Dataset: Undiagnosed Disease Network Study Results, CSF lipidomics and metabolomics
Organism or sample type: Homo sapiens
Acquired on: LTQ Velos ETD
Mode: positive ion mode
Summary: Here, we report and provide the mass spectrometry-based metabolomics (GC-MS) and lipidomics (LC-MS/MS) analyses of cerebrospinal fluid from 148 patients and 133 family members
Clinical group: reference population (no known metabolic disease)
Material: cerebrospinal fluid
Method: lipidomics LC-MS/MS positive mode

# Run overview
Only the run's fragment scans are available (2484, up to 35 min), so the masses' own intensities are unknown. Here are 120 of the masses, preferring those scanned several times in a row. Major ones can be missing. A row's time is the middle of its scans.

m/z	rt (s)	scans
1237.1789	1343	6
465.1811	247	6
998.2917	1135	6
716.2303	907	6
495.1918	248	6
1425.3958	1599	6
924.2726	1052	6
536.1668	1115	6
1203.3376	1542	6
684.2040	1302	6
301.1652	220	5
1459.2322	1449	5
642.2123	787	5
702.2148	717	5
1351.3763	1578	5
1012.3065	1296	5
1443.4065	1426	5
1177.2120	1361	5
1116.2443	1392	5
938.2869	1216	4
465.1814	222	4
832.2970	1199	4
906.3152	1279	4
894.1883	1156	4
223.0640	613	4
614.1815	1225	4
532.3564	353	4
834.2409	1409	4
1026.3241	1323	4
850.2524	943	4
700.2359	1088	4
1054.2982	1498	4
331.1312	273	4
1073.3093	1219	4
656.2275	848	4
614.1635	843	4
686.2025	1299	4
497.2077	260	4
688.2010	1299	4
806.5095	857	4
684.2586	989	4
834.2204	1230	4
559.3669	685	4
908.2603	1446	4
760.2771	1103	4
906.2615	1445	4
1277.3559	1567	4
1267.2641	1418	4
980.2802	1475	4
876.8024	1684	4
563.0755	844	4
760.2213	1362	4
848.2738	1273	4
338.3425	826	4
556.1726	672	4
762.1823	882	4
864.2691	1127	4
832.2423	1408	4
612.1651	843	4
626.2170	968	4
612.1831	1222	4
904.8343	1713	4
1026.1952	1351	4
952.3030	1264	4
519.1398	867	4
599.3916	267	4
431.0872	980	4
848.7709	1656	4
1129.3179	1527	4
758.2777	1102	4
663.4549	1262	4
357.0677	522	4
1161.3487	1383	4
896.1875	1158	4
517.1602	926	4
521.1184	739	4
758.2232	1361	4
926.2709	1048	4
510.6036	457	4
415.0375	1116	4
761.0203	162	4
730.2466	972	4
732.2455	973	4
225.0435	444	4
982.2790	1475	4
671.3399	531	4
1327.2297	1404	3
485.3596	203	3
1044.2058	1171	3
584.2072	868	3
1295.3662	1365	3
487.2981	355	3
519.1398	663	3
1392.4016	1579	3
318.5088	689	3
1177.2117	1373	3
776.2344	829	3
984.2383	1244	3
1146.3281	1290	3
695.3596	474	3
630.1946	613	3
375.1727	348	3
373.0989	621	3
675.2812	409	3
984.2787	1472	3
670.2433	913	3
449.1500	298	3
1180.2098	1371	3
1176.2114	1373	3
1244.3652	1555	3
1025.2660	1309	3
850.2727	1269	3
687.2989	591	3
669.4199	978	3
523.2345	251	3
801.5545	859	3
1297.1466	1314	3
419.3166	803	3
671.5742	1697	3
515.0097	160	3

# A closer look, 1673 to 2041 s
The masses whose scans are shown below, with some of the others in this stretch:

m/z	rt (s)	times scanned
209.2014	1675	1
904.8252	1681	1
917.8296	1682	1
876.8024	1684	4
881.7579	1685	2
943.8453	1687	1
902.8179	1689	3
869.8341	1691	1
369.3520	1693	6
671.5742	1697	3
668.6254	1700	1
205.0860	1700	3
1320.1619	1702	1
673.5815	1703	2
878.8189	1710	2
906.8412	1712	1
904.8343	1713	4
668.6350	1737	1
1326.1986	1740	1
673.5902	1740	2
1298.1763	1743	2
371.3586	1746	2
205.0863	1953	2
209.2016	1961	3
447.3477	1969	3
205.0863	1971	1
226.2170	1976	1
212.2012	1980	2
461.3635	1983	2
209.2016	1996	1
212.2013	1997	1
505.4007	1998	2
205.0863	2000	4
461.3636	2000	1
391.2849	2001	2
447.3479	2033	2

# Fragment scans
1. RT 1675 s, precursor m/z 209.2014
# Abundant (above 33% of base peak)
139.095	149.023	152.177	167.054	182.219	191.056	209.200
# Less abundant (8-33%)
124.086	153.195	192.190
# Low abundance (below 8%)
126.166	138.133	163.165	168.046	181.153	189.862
The ion is C13H25N2+. This scan alone may not settle the call. Some main peaks are unassigned, so the spectrum may be mixed.

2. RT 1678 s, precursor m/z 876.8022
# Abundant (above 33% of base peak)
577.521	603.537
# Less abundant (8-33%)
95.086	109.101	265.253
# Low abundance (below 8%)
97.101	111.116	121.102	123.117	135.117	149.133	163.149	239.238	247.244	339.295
[M+NH4]+ of TG 52:2, C55H102O6 (rule-based lipid annotation). Sum composition; the individual chains are not resolved.
Fragment ions: 95.086: C7H11+; 97.101: C7H13+; 109.101: C8H13+; 121.102: C9H13+; 135.117: C10H15+; 239.238: C16H31O+; 265.253: C18H33O+; 577.521: C37H69O4+; 603.537: C39H71O4+

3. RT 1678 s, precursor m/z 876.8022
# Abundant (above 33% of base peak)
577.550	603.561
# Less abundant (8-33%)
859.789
The ion is C55H106NO6+. This scan alone may not settle the call.

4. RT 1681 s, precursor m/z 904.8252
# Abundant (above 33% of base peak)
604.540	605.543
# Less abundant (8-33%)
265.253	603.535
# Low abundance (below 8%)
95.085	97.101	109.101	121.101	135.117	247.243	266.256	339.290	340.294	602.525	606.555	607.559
The ion is C57H108NO6+. What was isolated is the M+2 isotope of that ion.

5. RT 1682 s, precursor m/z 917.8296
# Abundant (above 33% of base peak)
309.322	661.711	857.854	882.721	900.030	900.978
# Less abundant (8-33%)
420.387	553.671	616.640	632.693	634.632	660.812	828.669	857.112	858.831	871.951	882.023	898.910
Best ion formula, uncertain: C57H109N2O6+. This ion alone may not settle the call.

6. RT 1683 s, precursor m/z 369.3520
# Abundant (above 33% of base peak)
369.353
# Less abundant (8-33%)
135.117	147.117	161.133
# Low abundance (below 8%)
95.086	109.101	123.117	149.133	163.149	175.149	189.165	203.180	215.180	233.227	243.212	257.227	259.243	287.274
The ion is C27H45+. Confidence 1.00. Likely class: Steroids and steroid derivatives.
Fragment ions: 95.086: C7H11+; 109.101: C8H13+; 123.117: C9H15+; 135.117: C10H15+; 147.117: C11H15+; 149.133: C11H17+; 161.133: C12H17+; 163.149: C12H19+; 175.149: C13H19+; 189.165: C14H21+; 203.180: C15H23+; 215.180: C16H23+; 233.227: C17H29+; 243.212: C18H27+; 257.227: C19H29+; 259.243: C19H31+; 287.274: C21H35+; 369.353: C27H45+ (precursor)

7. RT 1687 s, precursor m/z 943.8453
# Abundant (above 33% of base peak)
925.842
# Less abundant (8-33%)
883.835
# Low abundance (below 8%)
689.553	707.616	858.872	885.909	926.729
Best ion formula, uncertain: C59H111N2O6+. This ion alone may not settle the call.

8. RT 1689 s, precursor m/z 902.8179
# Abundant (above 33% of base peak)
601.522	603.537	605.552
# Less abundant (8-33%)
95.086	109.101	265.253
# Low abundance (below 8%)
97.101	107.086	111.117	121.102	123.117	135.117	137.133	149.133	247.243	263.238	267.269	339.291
Level 3: TG 54:3 | C57H104O6 | [M+NH4]+.
Fragment ions: 95.086: C7H11+; 97.101: C7H13+; 109.101: C8H13+; 121.102: C9H13+; 123.117: C9H15+; 135.117: C10H15+; 149.133: C11H17+; 247.243: C18H31+; 263.238: C18H31O+; 265.253: C18H33O+; 339.291: C21H39O3+; 601.522: C39H69O4+; 603.537: C39H71O4+; 605.552: C39H73O4+

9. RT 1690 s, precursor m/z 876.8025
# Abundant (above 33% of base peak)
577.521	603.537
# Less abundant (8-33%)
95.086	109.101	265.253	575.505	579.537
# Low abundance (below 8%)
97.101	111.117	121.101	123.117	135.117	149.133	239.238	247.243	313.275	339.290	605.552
Level 3: TG 52:2 | C55H102O6 | [M+NH4]+. Only the total of carbons and double bonds is known.
Fragment ions: 95.086: C7H11+; 97.101: C7H13+; 109.101: C8H13+; 121.101: C9H13+; 123.117: C9H15+; 135.117: C10H15+; 149.133: C11H17+; 239.238: C16H31O+; 247.243: C18H31+; 265.253: C18H33O+; 339.290: C21H39O3+; 575.505: C37H67O4+; 577.521: C37H69O4+; 579.537: C37H71O4+; 603.537: C39H71O4+; 605.552: C39H73O4+

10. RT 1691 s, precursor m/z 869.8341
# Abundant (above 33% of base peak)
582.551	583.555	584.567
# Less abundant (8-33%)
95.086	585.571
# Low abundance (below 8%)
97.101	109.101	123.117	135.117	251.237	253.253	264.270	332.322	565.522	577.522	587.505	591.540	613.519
By mass alone: 109.101 C8H13+, 95.086 C7H11+. No confident formula. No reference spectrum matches.

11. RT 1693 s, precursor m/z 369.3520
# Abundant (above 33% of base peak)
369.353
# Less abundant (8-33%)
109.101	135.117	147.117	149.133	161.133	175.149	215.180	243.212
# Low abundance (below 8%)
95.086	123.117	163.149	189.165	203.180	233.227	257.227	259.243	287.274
The ion is C27H45+. Confidence 1.00. Likely class: Steroids and steroid derivatives.
Fragment ions: 95.086: C7H11+; 109.101: C8H13+; 123.117: C9H15+; 135.117: C10H15+; 147.117: C11H15+; 149.133: C11H17+; 161.133: C12H17+; 163.149: C12H19+; 175.149: C13H19+; 189.165: C14H21+; 203.180: C15H23+; 215.180: C16H23+; 233.227: C17H29+; 243.212: C18H27+; 257.227: C19H29+; 259.243: C19H31+; 287.274: C21H35+; 369.353: C27H45+ (precursor)

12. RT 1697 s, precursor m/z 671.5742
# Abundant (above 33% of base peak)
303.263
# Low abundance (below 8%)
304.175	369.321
The ion is C45H76NaO2+. This scan alone may not settle the call.

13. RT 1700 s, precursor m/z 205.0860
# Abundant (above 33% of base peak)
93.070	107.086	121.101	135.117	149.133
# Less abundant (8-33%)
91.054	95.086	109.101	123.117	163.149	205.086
The ion is C12H13O3+. Confidence 0.97.
Fragment ions: 91.054: C7H7+; 93.070: C7H9+; 107.086: C8H11+; 121.101: C9H13+; 205.086: C12H13O3+ (precursor)

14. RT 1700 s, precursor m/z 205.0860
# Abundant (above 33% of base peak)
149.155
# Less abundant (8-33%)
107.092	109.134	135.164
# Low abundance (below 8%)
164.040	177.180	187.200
The ion is C12H13O3+. This scan alone may not settle the call. Some main peaks are unassigned, so the spectrum may be mixed.

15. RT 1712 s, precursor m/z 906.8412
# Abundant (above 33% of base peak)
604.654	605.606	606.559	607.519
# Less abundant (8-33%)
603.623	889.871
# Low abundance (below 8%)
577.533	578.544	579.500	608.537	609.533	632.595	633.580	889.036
The ion is C57H110NO6+. Confidence 0.91. Likely class: Glycerolipids. What was isolated is the M+2 isotope of that ion.

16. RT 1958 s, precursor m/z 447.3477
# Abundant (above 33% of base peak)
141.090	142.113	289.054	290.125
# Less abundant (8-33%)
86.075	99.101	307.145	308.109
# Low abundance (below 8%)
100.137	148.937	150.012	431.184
Best ion formula, uncertain: C28H47O4+. This scan alone may not settle the call. Some main peaks are unassigned, so the spectrum may be mixed.

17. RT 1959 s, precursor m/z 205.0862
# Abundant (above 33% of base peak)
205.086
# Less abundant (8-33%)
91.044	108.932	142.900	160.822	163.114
Best ion formula, uncertain: C12H13O3+. This scan alone may not settle the call.

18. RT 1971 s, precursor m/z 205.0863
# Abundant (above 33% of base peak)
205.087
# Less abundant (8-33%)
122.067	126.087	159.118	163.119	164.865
Best ion formula, uncertain: C12H13O3+. This scan alone may not settle the call.

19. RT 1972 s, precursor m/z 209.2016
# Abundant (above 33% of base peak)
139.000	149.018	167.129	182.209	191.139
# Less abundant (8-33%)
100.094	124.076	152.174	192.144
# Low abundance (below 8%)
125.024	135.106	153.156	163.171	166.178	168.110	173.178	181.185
The ion is C13H25N2+. This scan alone may not settle the call. Some main peaks are unassigned, so the spectrum may be mixed.

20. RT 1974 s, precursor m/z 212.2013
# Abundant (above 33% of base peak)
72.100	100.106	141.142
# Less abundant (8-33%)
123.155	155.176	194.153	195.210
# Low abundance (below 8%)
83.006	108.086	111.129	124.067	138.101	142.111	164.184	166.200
Best ion formula, uncertain: C13H26NO+. This scan alone may not settle the call. Some main peaks are unassigned, so the spectrum may be mixed.

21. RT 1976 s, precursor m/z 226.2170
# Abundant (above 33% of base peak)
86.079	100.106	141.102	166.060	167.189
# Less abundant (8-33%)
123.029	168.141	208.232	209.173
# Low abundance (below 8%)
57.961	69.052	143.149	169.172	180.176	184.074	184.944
Best ion formula, uncertain: C14H28NO+. This scan alone may not settle the call. Some main peaks are unassigned, so the spectrum may be mixed.

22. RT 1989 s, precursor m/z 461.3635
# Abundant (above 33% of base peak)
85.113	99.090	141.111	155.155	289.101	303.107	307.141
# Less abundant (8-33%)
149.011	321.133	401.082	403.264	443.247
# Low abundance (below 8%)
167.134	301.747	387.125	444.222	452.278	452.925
Best ion formula, uncertain: C29H49O4+. This ion alone may not settle the call. Some main peaks are unassigned, so the spectrum may be mixed.

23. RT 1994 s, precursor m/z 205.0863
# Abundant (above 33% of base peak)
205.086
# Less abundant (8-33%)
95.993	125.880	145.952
Best ion formula, uncertain: C12H13O3+.

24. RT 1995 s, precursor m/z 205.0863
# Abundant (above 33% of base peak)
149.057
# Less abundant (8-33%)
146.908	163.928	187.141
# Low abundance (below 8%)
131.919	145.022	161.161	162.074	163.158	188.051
Best ion formula, uncertain: C12H13O3+. This scan alone may not settle the call. Some main peaks are unassigned, so the spectrum may be mixed.

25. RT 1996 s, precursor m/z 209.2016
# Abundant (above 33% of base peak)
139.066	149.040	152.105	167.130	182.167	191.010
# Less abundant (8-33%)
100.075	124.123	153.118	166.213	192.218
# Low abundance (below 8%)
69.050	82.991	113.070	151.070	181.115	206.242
Reads as siloxane background ion. This scan alone may not settle the call. Confidence 0.93.

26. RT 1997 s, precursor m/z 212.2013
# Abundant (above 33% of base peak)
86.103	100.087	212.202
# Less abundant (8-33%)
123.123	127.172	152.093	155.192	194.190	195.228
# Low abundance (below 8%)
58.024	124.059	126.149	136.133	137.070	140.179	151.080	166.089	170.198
Best ion formula, uncertain: C13H26NO+. Some main peaks are unassigned, so the spectrum may be mixed.

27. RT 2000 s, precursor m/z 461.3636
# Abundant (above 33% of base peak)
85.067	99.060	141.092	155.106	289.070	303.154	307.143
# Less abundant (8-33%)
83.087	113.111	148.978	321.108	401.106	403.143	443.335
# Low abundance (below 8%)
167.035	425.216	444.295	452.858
Best ion formula, uncertain: C29H49O4+. This ion alone may not settle the call. Some main peaks are unassigned, so the spectrum may be mixed.

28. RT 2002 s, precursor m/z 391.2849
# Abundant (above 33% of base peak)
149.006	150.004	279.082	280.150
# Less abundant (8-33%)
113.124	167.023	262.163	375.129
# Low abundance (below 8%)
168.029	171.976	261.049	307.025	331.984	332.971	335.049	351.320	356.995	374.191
Best ion formula, uncertain: C24H39O4+. This scan alone may not settle the call. Some main peaks are unassigned, so the spectrum may be mixed.

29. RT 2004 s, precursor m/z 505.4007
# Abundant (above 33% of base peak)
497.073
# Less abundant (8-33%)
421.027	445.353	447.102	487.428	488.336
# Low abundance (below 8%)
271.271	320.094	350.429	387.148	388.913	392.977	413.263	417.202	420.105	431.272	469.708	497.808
Best ion formula, uncertain: C30H53N2O4+. This scan alone may not settle the call. Some main peaks are unassigned, so the spectrum may be mixed.

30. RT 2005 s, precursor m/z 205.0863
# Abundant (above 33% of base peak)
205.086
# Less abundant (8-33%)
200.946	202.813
The ion is C12H13O3+. This scan alone may not settle the call.

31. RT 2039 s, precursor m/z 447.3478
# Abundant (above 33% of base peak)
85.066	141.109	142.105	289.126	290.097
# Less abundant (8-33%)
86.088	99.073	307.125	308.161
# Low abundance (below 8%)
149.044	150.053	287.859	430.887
Best ion formula, uncertain: C28H47O4+. Some main peaks are unassigned, so the spectrum may be mixed.

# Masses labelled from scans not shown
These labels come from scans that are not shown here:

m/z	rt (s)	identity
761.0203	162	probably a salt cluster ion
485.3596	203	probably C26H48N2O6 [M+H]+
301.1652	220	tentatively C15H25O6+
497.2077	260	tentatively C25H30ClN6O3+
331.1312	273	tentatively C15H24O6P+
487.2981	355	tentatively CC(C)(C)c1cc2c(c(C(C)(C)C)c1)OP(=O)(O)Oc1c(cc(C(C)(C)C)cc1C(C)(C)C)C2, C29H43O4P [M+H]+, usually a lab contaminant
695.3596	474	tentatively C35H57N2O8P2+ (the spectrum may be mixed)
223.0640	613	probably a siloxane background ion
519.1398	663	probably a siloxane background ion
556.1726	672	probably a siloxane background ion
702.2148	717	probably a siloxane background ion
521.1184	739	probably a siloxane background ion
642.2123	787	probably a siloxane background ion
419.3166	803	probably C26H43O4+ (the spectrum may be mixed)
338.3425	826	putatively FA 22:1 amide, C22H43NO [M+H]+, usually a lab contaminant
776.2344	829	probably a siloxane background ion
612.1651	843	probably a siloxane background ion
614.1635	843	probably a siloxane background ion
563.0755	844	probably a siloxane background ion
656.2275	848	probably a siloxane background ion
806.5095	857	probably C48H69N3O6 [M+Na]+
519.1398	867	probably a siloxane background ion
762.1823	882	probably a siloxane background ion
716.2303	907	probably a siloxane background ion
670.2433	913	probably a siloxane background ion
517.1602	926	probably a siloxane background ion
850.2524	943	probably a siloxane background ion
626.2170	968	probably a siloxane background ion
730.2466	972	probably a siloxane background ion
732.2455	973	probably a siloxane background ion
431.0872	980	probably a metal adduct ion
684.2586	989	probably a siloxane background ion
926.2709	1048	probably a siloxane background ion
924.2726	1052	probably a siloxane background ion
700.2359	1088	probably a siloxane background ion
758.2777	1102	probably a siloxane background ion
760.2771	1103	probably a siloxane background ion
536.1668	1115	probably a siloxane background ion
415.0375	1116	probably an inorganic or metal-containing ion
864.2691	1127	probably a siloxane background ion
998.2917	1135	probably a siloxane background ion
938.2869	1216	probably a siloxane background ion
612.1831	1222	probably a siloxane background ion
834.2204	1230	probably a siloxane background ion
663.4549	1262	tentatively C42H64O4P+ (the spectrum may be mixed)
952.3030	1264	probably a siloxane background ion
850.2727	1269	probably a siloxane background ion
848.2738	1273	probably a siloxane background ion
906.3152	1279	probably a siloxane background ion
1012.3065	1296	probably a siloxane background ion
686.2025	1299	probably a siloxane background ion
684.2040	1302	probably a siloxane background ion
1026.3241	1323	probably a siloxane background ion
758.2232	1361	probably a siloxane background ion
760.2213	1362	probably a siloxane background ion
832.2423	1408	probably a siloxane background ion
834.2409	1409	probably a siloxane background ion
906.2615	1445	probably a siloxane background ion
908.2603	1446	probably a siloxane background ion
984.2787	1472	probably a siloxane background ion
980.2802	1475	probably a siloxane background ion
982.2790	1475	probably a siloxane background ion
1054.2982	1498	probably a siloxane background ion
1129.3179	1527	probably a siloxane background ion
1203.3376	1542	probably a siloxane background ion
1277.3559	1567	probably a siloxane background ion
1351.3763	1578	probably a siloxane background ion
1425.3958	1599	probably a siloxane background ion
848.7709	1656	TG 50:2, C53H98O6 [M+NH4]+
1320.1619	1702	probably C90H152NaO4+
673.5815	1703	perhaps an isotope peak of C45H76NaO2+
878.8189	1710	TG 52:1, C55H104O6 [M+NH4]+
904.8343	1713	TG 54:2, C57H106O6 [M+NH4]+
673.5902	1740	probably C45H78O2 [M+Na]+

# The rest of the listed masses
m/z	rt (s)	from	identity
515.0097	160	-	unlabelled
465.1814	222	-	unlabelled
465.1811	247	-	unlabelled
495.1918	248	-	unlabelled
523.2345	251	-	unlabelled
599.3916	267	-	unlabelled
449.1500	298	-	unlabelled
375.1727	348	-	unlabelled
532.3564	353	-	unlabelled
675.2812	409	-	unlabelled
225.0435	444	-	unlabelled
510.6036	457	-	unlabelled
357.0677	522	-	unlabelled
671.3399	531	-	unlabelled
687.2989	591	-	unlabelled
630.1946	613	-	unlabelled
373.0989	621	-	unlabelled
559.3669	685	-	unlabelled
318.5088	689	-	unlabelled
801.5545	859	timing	probably [M+NH4]+ of the molecule that gives 806.5095 (C48H69N3O6)
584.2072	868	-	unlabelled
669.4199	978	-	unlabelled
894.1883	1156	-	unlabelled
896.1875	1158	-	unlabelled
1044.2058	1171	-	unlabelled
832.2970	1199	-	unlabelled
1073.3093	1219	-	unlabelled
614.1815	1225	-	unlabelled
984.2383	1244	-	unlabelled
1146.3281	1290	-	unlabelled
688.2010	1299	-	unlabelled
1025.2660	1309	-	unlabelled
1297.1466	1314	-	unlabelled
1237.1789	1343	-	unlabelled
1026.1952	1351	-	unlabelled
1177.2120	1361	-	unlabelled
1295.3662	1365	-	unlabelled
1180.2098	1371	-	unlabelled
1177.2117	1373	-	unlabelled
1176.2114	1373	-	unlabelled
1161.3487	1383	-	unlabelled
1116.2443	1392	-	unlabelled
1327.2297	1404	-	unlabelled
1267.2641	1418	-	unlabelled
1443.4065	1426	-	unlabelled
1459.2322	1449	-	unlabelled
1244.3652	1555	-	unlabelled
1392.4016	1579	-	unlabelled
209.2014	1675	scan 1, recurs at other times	probably C13H25N2+ (the spectrum may be mixed) (perhaps background, or a peak's tail)
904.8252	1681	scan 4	perhaps an isotope peak of C57H108NO6+
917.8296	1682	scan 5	tentatively C57H109N2O6+
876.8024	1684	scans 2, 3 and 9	TG 52:2, C55H102O6 [M+NH4]+
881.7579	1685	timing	probably [M+Na]+ of the molecule that gives 876.8024 (TG 52:2)
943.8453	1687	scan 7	tentatively C59H111N2O6+
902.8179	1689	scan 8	TG 54:3, C57H104O6 [M+NH4]+
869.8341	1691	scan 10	unlabelled
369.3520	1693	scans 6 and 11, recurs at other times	C27H45+ (perhaps background, or a peak's tail)
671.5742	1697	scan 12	probably C45H76NaO2+
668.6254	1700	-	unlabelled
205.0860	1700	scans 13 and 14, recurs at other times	C12H13O3+ (perhaps background, or a peak's tail)
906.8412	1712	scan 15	perhaps an isotope peak of C57H110NO6+
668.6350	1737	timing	probably [M+NH4]+ of the molecule that gives 673.5902 (C45H78O2)
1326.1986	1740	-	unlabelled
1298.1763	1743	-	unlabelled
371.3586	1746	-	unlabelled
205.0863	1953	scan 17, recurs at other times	tentatively C12H13O3+ (perhaps background, or a peak's tail)
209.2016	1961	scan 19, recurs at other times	probably C13H25N2+ (the spectrum may be mixed) (perhaps background, or a peak's tail)
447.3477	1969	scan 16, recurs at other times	tentatively C28H47O4+ (the spectrum may be mixed) (perhaps background, or a peak's tail)
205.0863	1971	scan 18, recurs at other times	tentatively C12H13O3+ (perhaps background, or a peak's tail)
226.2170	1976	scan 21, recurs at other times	tentatively C14H28NO+ (the spectrum may be mixed) (perhaps background, or a peak's tail)
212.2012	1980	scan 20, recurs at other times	tentatively C13H26NO+ (the spectrum may be mixed) (perhaps background, or a peak's tail)
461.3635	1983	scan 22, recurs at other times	tentatively C29H49O4+ (the spectrum may be mixed) (perhaps background, or a peak's tail)
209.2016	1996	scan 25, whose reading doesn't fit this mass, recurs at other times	unlabelled (perhaps background, or a peak's tail)
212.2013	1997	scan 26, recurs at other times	tentatively C13H26NO+ (the spectrum may be mixed) (perhaps background, or a peak's tail)
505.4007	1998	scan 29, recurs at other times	tentatively C30H53N2O4+ (the spectrum may be mixed) (perhaps background, or a peak's tail)
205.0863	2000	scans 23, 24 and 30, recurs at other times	tentatively C12H13O3+ (perhaps background, or a peak's tail)
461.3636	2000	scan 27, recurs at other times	tentatively C29H49O4+ (the spectrum may be mixed) (perhaps background, or a peak's tail)
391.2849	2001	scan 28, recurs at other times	tentatively C24H39O4+ (the spectrum may be mixed) (perhaps background, or a peak's tail)
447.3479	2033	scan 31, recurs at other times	tentatively C28H47O4+ (the spectrum may be mixed) (perhaps background, or a peak's tail)

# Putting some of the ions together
- At 857 s, 2 masses probably come from one molecule, C48H69N3O6: 806.5095 [M+Na]+ and 801.5545 [M+NH4]+.
- At 1684 s, 2 masses probably come from one molecule, TG 52:2 (C55H102O6): 876.8024 [M+NH4]+ and 881.7579 [M+Na]+.
- At 1740 s, 2 masses probably come from one molecule, C45H78O2: 673.5902 [M+Na]+ and 668.6350 [M+NH4]+.